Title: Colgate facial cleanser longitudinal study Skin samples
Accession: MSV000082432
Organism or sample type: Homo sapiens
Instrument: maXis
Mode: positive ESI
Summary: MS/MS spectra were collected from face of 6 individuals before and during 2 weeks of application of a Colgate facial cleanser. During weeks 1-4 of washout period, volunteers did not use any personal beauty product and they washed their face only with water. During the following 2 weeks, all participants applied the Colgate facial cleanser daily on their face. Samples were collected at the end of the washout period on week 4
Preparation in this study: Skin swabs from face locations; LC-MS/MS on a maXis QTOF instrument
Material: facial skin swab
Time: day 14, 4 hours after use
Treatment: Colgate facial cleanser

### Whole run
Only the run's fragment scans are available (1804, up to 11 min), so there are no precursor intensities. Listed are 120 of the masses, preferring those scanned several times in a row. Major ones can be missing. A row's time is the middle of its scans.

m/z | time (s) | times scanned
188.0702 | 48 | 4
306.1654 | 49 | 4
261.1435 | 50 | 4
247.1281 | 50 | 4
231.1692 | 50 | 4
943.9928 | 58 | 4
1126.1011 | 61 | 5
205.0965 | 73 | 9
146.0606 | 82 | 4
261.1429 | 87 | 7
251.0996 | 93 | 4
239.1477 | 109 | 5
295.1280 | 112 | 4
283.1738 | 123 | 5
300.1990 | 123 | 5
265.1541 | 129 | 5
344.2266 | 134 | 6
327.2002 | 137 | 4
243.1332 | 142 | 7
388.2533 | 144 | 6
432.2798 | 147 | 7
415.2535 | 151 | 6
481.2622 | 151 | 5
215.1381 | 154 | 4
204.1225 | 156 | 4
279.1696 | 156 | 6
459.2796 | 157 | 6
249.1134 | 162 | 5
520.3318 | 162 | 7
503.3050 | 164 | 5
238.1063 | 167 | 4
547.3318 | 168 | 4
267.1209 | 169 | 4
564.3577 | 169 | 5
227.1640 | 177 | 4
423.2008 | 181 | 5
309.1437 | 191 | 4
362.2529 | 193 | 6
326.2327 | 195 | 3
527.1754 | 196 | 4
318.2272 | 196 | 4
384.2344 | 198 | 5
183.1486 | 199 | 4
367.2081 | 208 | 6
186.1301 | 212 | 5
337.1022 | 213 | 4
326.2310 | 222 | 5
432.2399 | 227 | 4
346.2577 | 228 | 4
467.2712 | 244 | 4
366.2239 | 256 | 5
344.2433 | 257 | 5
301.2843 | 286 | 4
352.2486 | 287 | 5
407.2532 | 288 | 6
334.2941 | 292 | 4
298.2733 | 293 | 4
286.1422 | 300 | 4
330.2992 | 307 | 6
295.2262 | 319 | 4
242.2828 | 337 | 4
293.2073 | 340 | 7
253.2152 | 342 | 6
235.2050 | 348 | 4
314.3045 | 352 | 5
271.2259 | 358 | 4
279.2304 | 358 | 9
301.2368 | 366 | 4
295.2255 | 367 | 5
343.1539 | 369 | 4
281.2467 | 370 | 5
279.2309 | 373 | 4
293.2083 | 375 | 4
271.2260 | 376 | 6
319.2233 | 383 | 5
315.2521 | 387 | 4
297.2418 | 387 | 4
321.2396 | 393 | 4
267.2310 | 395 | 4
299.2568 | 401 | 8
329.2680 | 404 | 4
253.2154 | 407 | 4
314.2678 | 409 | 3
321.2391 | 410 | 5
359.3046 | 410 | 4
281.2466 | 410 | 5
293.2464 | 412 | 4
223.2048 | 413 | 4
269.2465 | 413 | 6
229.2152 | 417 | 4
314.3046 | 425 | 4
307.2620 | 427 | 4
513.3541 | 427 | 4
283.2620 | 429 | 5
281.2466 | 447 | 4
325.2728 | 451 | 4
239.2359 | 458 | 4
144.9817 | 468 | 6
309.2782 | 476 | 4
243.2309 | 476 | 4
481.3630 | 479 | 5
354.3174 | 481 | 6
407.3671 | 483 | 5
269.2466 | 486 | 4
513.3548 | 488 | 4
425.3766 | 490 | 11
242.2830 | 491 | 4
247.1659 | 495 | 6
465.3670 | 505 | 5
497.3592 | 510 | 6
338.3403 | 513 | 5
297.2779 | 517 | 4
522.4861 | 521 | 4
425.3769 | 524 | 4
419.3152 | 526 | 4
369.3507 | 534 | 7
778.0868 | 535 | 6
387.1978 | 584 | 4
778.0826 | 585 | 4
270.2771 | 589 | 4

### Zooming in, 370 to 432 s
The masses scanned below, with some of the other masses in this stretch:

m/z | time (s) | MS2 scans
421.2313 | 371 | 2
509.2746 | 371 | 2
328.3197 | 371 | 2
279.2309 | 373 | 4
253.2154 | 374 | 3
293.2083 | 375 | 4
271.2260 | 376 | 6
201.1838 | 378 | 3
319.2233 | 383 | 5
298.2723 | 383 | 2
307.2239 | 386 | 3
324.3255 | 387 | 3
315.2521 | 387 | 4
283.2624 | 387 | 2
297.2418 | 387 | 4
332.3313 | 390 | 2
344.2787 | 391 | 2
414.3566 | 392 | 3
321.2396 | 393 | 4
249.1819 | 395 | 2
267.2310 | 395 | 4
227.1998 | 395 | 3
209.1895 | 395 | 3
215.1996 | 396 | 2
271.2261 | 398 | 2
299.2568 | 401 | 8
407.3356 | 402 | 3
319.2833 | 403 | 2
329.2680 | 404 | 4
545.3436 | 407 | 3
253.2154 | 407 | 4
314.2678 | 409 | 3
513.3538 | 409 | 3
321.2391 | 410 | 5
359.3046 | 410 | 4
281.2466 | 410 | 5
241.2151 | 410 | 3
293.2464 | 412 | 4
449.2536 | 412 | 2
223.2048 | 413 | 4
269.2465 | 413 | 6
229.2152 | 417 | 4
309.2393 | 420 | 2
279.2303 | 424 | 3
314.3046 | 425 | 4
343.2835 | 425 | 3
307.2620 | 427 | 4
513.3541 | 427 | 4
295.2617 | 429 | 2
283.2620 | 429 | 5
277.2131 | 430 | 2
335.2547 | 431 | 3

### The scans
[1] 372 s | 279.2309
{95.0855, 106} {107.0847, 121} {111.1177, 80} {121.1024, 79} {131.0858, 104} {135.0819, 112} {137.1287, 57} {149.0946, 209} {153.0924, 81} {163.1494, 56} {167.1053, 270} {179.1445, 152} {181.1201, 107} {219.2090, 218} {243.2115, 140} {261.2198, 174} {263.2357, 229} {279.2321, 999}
The ion is C18H31O2+.
Peak formulas, by exact mass: m/z 95.0855 C7H11+ (C11H20O2 lost); m/z 107.0847 C8H11+ (C10H20O2 lost); m/z 111.1177 C8H15+ (C10H16O2 lost); m/z 131.0858 C10H11+; m/z 149.0946 C10H13O+ (C8H18O lost); m/z 167.1053 C10H15O2+ (C8H16 lost); m/z 219.2090 C16H27+ (C2H4O2 lost); m/z 243.2115 C18H27+ (2 H2O lost); m/z 261.2198 C18H29O+ (H2O lost); m/z 279.2321 precursor

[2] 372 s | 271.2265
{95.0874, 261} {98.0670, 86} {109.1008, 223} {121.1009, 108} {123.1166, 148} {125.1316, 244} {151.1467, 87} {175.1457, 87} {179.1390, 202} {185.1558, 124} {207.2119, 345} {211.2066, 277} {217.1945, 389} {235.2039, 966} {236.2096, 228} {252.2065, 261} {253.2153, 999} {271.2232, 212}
The ion is C16H31O3+.
Peak formulas, by exact mass: m/z 109.1008 C8H13+ (C8H18O3 lost); m/z 121.1009 C9H13+; m/z 123.1166 C9H15+ (C7H16O3 lost); m/z 125.1316 C9H17+ (C7H14O3 lost); m/z 151.1467 C11H19+ (C5H12O3 lost); m/z 207.2119 C15H27+ (CH2O2 + H2O lost); m/z 211.2066 C14H27O+ (C2H4O2 lost); m/z 217.1945 C16H25+ (3 H2O lost); m/z 235.2039 C16H27O+ (2 H2O lost); m/z 253.2153 C16H29O2+ (H2O lost); m/z 271.2232 precursor

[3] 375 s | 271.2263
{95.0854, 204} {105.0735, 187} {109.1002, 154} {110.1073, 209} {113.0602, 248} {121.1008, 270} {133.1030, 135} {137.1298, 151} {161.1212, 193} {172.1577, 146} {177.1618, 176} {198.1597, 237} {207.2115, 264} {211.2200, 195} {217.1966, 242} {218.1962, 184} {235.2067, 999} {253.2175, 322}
The ion is C16H31O3+.
Peak formulas, by exact mass: m/z 95.0854 C7H11+ (C9H20O3 lost); m/z 109.1002 C8H13+ (C8H18O3 lost); m/z 113.0602 C6H9O2+ (C10H22O lost); m/z 121.1008 C9H13+; m/z 207.2115 C15H27+ (CH2O2 + H2O lost); m/z 235.2067 C16H27O+ (2 H2O lost); m/z 253.2175 C16H29O2+ (H2O lost)

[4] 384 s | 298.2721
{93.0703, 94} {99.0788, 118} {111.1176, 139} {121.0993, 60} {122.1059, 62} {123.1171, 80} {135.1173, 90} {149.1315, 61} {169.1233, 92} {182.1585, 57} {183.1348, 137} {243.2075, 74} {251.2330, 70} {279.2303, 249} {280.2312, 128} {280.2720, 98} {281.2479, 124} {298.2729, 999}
Best ion formula, uncertain: C18H36NO2+.

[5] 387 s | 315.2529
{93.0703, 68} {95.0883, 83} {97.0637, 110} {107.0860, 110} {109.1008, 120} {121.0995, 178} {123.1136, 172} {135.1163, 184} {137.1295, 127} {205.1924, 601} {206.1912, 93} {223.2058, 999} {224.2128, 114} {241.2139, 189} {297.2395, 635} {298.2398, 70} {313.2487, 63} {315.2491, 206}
C18H35O4+; most likely C18H34O4 as [M+H]+. No structure assigned. Class: Glycerolipids.
Peak formulas, by exact mass: m/z 93.0703 C7H9+; m/z 97.0637 C6H9O+; m/z 107.0860 C8H11+; m/z 109.1008 C8H13+; m/z 135.1163 C10H15+; m/z 223.2058 C15H27O+ (C3H8O3 lost); m/z 241.2139 C15H29O2+ (C3H6O2 lost); m/z 297.2395 C18H33O3+ (H2O lost); m/z 315.2491 precursor

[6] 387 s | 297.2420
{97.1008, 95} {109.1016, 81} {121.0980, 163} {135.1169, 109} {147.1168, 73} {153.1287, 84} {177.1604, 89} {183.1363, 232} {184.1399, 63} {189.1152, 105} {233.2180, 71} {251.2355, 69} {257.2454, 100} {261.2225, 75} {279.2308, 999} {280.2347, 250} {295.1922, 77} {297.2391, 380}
The ion is C18H33O3+.
Peak formulas, by exact mass: m/z 97.1008 C7H13+; m/z 109.1016 C8H13+ (C10H20O3 lost); m/z 135.1169 C10H15+ (C8H18O3 lost); m/z 147.1168 C11H15+; m/z 183.1363 C11H19O2+ (C7H14O lost); m/z 251.2355 C17H31O+ (CH2O2 lost); m/z 261.2225 C18H29O+ (2 H2O lost); m/z 279.2308 C18H31O2+ (H2O lost); m/z 297.2391 precursor

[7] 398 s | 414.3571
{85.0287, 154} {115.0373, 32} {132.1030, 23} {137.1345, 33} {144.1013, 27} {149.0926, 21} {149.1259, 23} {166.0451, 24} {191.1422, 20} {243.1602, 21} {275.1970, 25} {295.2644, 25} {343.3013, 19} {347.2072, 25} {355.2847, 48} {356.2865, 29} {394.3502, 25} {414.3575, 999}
Fragments are those of a acylcarnitine. Mass fits CAR 17:0, C24H47NO4, as [M+H]+. The spectrum gives chain length, not branching or attachment site.
Peak formulas, by exact mass: m/z 85.0287 C4H5O2+; m/z 144.1013 C7H14NO2+; m/z 191.1422 C13H19O+; m/z 243.1602 C13H23O4+ (C11H25N lost); m/z 295.2644 C19H35O2+ (C5H13NO2 lost); m/z 343.3013 C24H39O+; m/z 355.2847 C21H39O4+ (C3H9N lost); m/z 414.3575 precursor

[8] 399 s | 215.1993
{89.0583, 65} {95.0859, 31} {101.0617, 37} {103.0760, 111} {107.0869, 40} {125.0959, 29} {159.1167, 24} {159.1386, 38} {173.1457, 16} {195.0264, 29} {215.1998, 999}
C13H27O2+; most likely C13H26O2 as [M+H]+. No structure assigned.
Peak formulas, by exact mass: m/z 95.0859 C7H11+; m/z 103.0760 C5H11O2+ (C8H16 lost); m/z 159.1386 C9H19O2+ (C4H8 lost); m/z 215.1998 precursor

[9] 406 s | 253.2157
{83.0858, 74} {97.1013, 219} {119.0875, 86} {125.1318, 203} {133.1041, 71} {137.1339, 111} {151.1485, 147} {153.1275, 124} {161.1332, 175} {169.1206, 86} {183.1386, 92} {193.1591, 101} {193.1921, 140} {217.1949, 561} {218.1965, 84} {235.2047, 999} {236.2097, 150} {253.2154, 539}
The ion is C16H29O2+.
Peak formulas, by exact mass: m/z 83.0858 C6H11+ (C10H18O2 lost); m/z 97.1013 C7H13+ (C9H16O2 lost); m/z 125.1318 C9H17+ (C7H12O2 lost); m/z 151.1485 C11H19+ (C5H10O2 lost); m/z 153.1275 C10H17O+ (C6H12O lost); m/z 169.1206 C10H17O2+ (C6H12 lost); m/z 183.1386 C11H19O2+ (C5H10 lost); m/z 193.1591 C13H21O+ (C3H8O lost); m/z 217.1949 C16H25+ (2 H2O lost); m/z 235.2047 C16H27O+ (H2O lost); m/z 253.2154 precursor

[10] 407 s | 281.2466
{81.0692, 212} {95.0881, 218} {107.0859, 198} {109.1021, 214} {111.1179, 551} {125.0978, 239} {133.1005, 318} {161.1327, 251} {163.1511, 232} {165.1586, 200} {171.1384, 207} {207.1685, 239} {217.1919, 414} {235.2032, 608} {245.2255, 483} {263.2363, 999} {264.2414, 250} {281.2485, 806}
The ion is C18H33O2+.
Peak formulas, by exact mass: m/z 81.0692 C6H9+; m/z 107.0859 C8H11+ (C10H22O2 lost); m/z 109.1021 C8H13+ (C10H20O2 lost); m/z 111.1179 C8H15+ (C10H18O2 lost); m/z 133.1005 C10H13+; m/z 171.1384 C10H19O2+ (C8H14 lost); m/z 235.2032 C16H27O+ (C2H6O lost); m/z 245.2255 C18H29+ (2 H2O lost); m/z 263.2363 C18H31O+ (H2O lost); m/z 281.2485 precursor

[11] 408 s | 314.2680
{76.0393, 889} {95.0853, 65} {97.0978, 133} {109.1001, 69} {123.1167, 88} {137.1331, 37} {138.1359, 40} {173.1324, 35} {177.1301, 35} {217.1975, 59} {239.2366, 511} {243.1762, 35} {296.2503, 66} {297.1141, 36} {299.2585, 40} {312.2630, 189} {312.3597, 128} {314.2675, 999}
[M+H]+ of C18H35NO3: N-palmitoylglycine, CCCCCCCCCCCCCCCC(=O)NCC(=O)O, or an isomer much like it. Class: Carboxylic acids and derivatives.
Peak formulas, by exact mass: m/z 76.0393 C2H6NO2+; m/z 95.0853 C7H11+; m/z 109.1001 C8H13+; m/z 123.1167 C9H15+ (C9H21NO3 lost); m/z 137.1331 C10H17+ (C8H19NO3 lost); m/z 239.2366 C16H31O+ (C2H5NO2 lost); m/z 314.2675 precursor

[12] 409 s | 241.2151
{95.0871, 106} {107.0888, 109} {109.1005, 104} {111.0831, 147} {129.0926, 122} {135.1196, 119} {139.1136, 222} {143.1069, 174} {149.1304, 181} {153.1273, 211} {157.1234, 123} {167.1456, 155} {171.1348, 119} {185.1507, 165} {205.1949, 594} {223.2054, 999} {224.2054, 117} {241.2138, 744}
C15H29O2+; most likely C15H28O2 as [M+H]+. No structure assigned.
Peak formulas, by exact mass: m/z 109.1005 C8H13+ (C7H16O2 lost); m/z 143.1069 C8H15O2+ (C7H14 lost); m/z 153.1273 C10H17O+ (C5H12O lost); m/z 205.1949 C15H25+ (2 H2O lost); m/z 223.2054 C15H27O+ (H2O lost); m/z 241.2138 precursor

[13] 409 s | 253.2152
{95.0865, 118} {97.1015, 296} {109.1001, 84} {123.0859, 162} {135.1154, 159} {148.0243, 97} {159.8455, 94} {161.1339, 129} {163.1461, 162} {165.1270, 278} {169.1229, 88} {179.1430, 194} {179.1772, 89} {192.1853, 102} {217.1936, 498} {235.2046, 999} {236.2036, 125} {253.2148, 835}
The ion is C16H29O2+.
Peak formulas, by exact mass: m/z 95.0865 C7H11+ (C9H18O2 lost); m/z 97.1015 C7H13+ (C9H16O2 lost); m/z 109.1001 C8H13+ (C8H16O2 lost); m/z 135.1154 C10H15+ (C6H14O2 lost); m/z 165.1270 C11H17O+ (C5H12O lost); m/z 169.1229 C10H17O2+ (C6H12 lost); m/z 179.1430 C12H19O+ (C4H10O lost); m/z 217.1936 C16H25+ (2 H2O lost); m/z 235.2046 C16H27O+ (H2O lost); m/z 253.2148 precursor

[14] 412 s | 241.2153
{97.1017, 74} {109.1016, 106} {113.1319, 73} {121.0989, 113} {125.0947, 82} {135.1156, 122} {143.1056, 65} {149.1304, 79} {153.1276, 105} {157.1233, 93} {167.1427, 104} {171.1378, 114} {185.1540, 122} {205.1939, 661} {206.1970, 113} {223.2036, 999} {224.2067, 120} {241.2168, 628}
C15H29O2+; most likely C15H28O2 as [M+H]+. No structure assigned.
Peak formulas, by exact mass: m/z 97.1017 C7H13+ (C8H16O2 lost); m/z 109.1016 C8H13+ (C7H16O2 lost); m/z 113.1319 C8H17+ (C7H12O2 lost); m/z 125.0947 C8H13O+ (C7H16O lost); m/z 143.1056 C8H15O2+ (C7H14 lost); m/z 153.1276 C10H17O+ (C5H12O lost); m/z 167.1427 C11H19O+ (C4H10O lost); m/z 171.1378 C10H19O2+ (C5H10 lost); m/z 185.1540 C11H21O2+ (C4H8 lost); m/z 205.1939 C15H25+ (2 H2O lost); m/z 223.2036 C15H27O+ (H2O lost); m/z 241.2168 precursor

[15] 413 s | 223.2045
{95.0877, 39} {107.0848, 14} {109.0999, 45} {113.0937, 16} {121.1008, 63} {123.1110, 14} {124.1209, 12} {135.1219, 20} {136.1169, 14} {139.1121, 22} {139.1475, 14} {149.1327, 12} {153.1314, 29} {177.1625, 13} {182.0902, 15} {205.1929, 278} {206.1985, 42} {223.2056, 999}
Appears at about the same time as scan 12, and together they fit one molecule, C15H28O2, as [M+H]+ there and [M+H-H2O]+ here. So this ion is probably C15H27O+.
Peak formulas, by exact mass: m/z 107.0848 C8H11+ (C7H16O lost); m/z 109.0999 C8H13+ (C7H14O lost); m/z 121.1008 C9H13+ (C6H14O lost); m/z 139.1121 C9H15O+ (C6H12 lost); m/z 139.1475 C10H19+ (C5H8O lost); m/z 149.1327 C11H17+ (C4H10O lost); m/z 177.1625 C13H21+ (C2H6O lost); m/z 205.1929 C15H25+ (H2O lost); m/z 223.2056 precursor

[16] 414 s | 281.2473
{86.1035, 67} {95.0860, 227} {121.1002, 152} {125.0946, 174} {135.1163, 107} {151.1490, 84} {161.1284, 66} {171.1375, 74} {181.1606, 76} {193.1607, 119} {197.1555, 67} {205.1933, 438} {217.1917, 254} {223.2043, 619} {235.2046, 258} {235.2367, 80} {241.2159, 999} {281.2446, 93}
The ion is C18H33O2+. Class: Fatty Acyls.
Peak formulas, by exact mass: m/z 95.0860 C7H11+ (C11H22O2 lost); m/z 121.1002 C9H13+ (C9H20O2 lost); m/z 125.0946 C8H13O+ (C10H20O lost); m/z 135.1163 C10H15+ (C8H18O2 lost); m/z 151.1490 C11H19+ (C7H14O2 lost); m/z 171.1375 C10H19O2+ (C8H14 lost); m/z 205.1933 C15H25+ (C3H8O2 lost); m/z 223.2043 C15H27O+ (C3H6O lost); m/z 235.2046 C16H27O+ (C2H6O lost); m/z 241.2159 C15H29O2+ (C3H4 lost); m/z 281.2446 precursor

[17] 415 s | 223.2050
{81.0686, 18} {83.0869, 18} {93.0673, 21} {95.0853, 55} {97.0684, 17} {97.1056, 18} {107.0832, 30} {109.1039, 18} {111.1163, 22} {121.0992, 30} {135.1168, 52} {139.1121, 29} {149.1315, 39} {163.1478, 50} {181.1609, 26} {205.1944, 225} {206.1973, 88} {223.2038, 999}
Comes out with scan 12, and together they fit one molecule, C15H28O2, as [M+H]+ there and [M+H-H2O]+ here. That would make the ion C15H27O+.
Peak formulas, by exact mass: m/z 81.0686 C6H9+ (C9H18O lost); m/z 95.0853 C7H11+ (C8H16O lost); m/z 111.1163 C8H15+ (C7H12O lost); m/z 135.1168 C10H15+ (C5H12O lost); m/z 139.1121 C9H15O+ (C6H12 lost); m/z 149.1315 C11H17+ (C4H10O lost); m/z 163.1478 C12H19+ (C3H8O lost); m/z 205.1944 C15H25+ (H2O lost); m/z 223.2038 precursor

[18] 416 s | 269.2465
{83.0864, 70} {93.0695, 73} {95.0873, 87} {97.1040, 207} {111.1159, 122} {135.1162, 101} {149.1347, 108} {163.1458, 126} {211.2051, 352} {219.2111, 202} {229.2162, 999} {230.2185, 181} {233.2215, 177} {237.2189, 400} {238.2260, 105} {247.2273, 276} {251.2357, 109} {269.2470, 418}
The ion is C17H33O2+.
Peak formulas, by exact mass: m/z 83.0864 C6H11+ (C11H22O2 lost); m/z 93.0695 C7H9+; m/z 111.1159 C8H15+ (C9H18O2 lost); m/z 135.1162 C10H15+; m/z 211.2051 C14H27O+ (C3H6O lost); m/z 219.2111 C16H27+; m/z 229.2162 C14H29O2+ (C3H4 lost); m/z 237.2189 C16H29O+ (CH4O lost); m/z 251.2357 C17H31O+ (H2O lost); m/z 269.2470 precursor

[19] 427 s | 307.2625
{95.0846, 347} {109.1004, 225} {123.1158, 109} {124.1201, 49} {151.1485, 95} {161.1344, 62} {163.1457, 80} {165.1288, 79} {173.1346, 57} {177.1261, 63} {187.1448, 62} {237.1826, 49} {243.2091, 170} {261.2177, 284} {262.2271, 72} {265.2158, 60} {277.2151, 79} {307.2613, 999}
The ion is C20H35O2+. May be an in-source fragment.
Peak formulas, by exact mass: m/z 95.0846 C7H11+; m/z 109.1004 C8H13+ (C12H22O2 lost); m/z 123.1158 C9H15+ (C11H20O2 lost); m/z 151.1485 C11H19+ (C9H16O2 lost); m/z 177.1261 C12H17O+ (C8H18O lost); m/z 237.1826 C15H25O2+ (C5H10 lost); m/z 243.2091 C18H27+; m/z 265.2158 C17H29O2+ (C3H6 lost); m/z 277.2151 C18H29O2+ (C2H6 lost); m/z 307.2613 precursor

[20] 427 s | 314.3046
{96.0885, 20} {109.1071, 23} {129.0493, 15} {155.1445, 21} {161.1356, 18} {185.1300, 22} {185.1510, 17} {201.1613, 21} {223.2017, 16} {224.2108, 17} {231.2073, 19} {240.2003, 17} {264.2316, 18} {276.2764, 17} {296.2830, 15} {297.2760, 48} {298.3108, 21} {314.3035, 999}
The ion is C19H40NO2+.

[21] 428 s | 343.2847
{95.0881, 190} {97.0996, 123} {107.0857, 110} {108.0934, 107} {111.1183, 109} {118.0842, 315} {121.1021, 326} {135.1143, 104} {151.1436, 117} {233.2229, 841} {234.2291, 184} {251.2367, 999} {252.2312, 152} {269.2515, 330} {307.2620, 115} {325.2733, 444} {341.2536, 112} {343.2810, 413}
Tentatively the lipid MG 17:1 (C20H38O4, [M+H]+).

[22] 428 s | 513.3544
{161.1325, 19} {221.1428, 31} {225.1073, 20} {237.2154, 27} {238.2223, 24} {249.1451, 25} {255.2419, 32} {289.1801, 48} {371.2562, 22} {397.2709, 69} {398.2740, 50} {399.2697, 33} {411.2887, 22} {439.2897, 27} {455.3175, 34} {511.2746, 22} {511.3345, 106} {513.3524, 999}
Best ion formula, uncertain: C30H50NaO5+.

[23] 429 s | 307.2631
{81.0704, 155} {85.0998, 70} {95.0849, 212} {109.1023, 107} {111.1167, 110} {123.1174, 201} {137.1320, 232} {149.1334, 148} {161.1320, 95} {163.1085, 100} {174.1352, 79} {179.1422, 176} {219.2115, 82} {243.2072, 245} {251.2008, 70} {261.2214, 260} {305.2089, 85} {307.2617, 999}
Tentatively the lipid FA 18:3 ethyl ester (C20H34O2, [M+H]+).
Peak formulas, by exact mass: m/z 81.0704 C6H9+; m/z 85.0998 C6H13+; m/z 95.0849 C7H11+; m/z 111.1167 C8H15+ (C12H20O2 lost); m/z 123.1174 C9H15+ (C11H20O2 lost); m/z 137.1320 C10H17+ (C10H18O2 lost); m/z 161.1320 C12H17+ (C8H18O2 lost); m/z 179.1422 C12H19O+ (C8H16O lost); m/z 219.2115 C16H27+ (C4H8O2 lost); m/z 251.2008 C16H27O2+ (C4H8 lost); m/z 261.2214 C18H29O+ (C2H6O lost); m/z 307.2617 precursor

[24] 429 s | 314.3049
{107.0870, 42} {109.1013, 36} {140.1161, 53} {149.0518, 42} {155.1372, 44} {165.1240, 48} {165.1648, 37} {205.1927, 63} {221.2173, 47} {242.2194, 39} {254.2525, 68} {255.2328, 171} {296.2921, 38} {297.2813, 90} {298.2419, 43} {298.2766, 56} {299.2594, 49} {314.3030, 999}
The ion is C19H40NO2+.

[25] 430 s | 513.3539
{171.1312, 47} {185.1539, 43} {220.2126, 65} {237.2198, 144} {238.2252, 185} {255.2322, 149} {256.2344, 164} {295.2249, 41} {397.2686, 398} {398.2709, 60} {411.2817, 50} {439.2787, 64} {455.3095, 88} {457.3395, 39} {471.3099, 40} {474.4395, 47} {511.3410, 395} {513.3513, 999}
Best ion formula, uncertain: C30H50NaO5+. This scan alone may not settle the call.

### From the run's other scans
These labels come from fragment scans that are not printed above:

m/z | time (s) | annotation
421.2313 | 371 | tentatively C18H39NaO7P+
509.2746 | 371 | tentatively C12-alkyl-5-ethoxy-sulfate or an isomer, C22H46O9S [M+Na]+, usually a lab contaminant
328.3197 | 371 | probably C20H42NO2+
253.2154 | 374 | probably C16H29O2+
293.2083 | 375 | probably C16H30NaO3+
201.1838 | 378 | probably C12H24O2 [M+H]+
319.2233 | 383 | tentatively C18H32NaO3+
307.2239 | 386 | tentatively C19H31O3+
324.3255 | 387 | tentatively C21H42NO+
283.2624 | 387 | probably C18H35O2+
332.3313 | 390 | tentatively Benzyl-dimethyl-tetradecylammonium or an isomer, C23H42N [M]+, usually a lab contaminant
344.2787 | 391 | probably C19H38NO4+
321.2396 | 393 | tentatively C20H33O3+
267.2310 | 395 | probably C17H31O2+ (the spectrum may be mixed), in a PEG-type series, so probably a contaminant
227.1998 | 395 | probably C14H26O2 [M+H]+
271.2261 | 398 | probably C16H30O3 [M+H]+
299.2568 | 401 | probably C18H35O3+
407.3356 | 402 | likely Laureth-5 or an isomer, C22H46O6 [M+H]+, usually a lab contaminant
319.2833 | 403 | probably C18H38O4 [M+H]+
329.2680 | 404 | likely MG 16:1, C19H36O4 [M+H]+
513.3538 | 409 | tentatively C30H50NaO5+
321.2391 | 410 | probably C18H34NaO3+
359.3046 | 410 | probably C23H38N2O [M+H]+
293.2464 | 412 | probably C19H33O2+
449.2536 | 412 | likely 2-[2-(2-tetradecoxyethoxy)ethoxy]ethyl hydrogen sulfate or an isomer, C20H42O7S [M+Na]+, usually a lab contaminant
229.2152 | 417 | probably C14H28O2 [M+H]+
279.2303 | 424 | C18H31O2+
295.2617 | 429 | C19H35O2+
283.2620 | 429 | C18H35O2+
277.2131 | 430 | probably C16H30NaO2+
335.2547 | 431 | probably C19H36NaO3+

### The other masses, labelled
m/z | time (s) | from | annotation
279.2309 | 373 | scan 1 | C18H31O2+
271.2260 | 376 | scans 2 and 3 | C16H31O3+
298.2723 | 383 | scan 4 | tentatively C18H36NO2+
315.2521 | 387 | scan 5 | probably C18H34O4 [M+H]+
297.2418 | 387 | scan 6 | C18H33O3+
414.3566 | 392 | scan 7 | CAR 17:0, C24H47NO4 [M+H]+
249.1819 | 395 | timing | probably [M+Na]+ of the molecule that gives 227.1998 (C14H26O2)
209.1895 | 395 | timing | probably [M+H-H2O]+ of the molecule that gives 227.1998 (C14H26O2)
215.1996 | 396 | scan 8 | probably C13H26O2 [M+H]+
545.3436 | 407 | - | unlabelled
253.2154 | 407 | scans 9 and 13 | C16H29O2+
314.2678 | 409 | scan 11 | N-palmitoylglycine or an isomer, C18H35NO3 [M+H]+
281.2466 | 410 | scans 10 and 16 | C18H33O2+
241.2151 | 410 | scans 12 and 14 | probably C15H28O2 [M+H]+
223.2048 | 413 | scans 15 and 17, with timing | probably [M+H-H2O]+ of the molecule that gives 241.2151 (C15H28O2)
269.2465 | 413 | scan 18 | C17H33O2+
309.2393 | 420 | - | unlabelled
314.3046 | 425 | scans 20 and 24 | probably C19H40NO2+
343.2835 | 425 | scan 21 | tentatively MG 17:1, C20H38O4 [M+H]+
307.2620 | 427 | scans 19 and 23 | tentatively FA 18:3 ethyl ester, C20H34O2 [M+H]+
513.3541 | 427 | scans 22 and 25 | tentatively C30H50NaO5+

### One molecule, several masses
- At 395 s, 3 masses probably come from one molecule, C14H26O2: 227.1998 [M+H]+, 249.1819 [M+Na]+ and 209.1895 [M+H-H2O]+.
- At 410 s, 2 masses probably come from one molecule, C15H28O2: 241.2151 [M+H]+ and 223.2048 [M+H-H2O]+.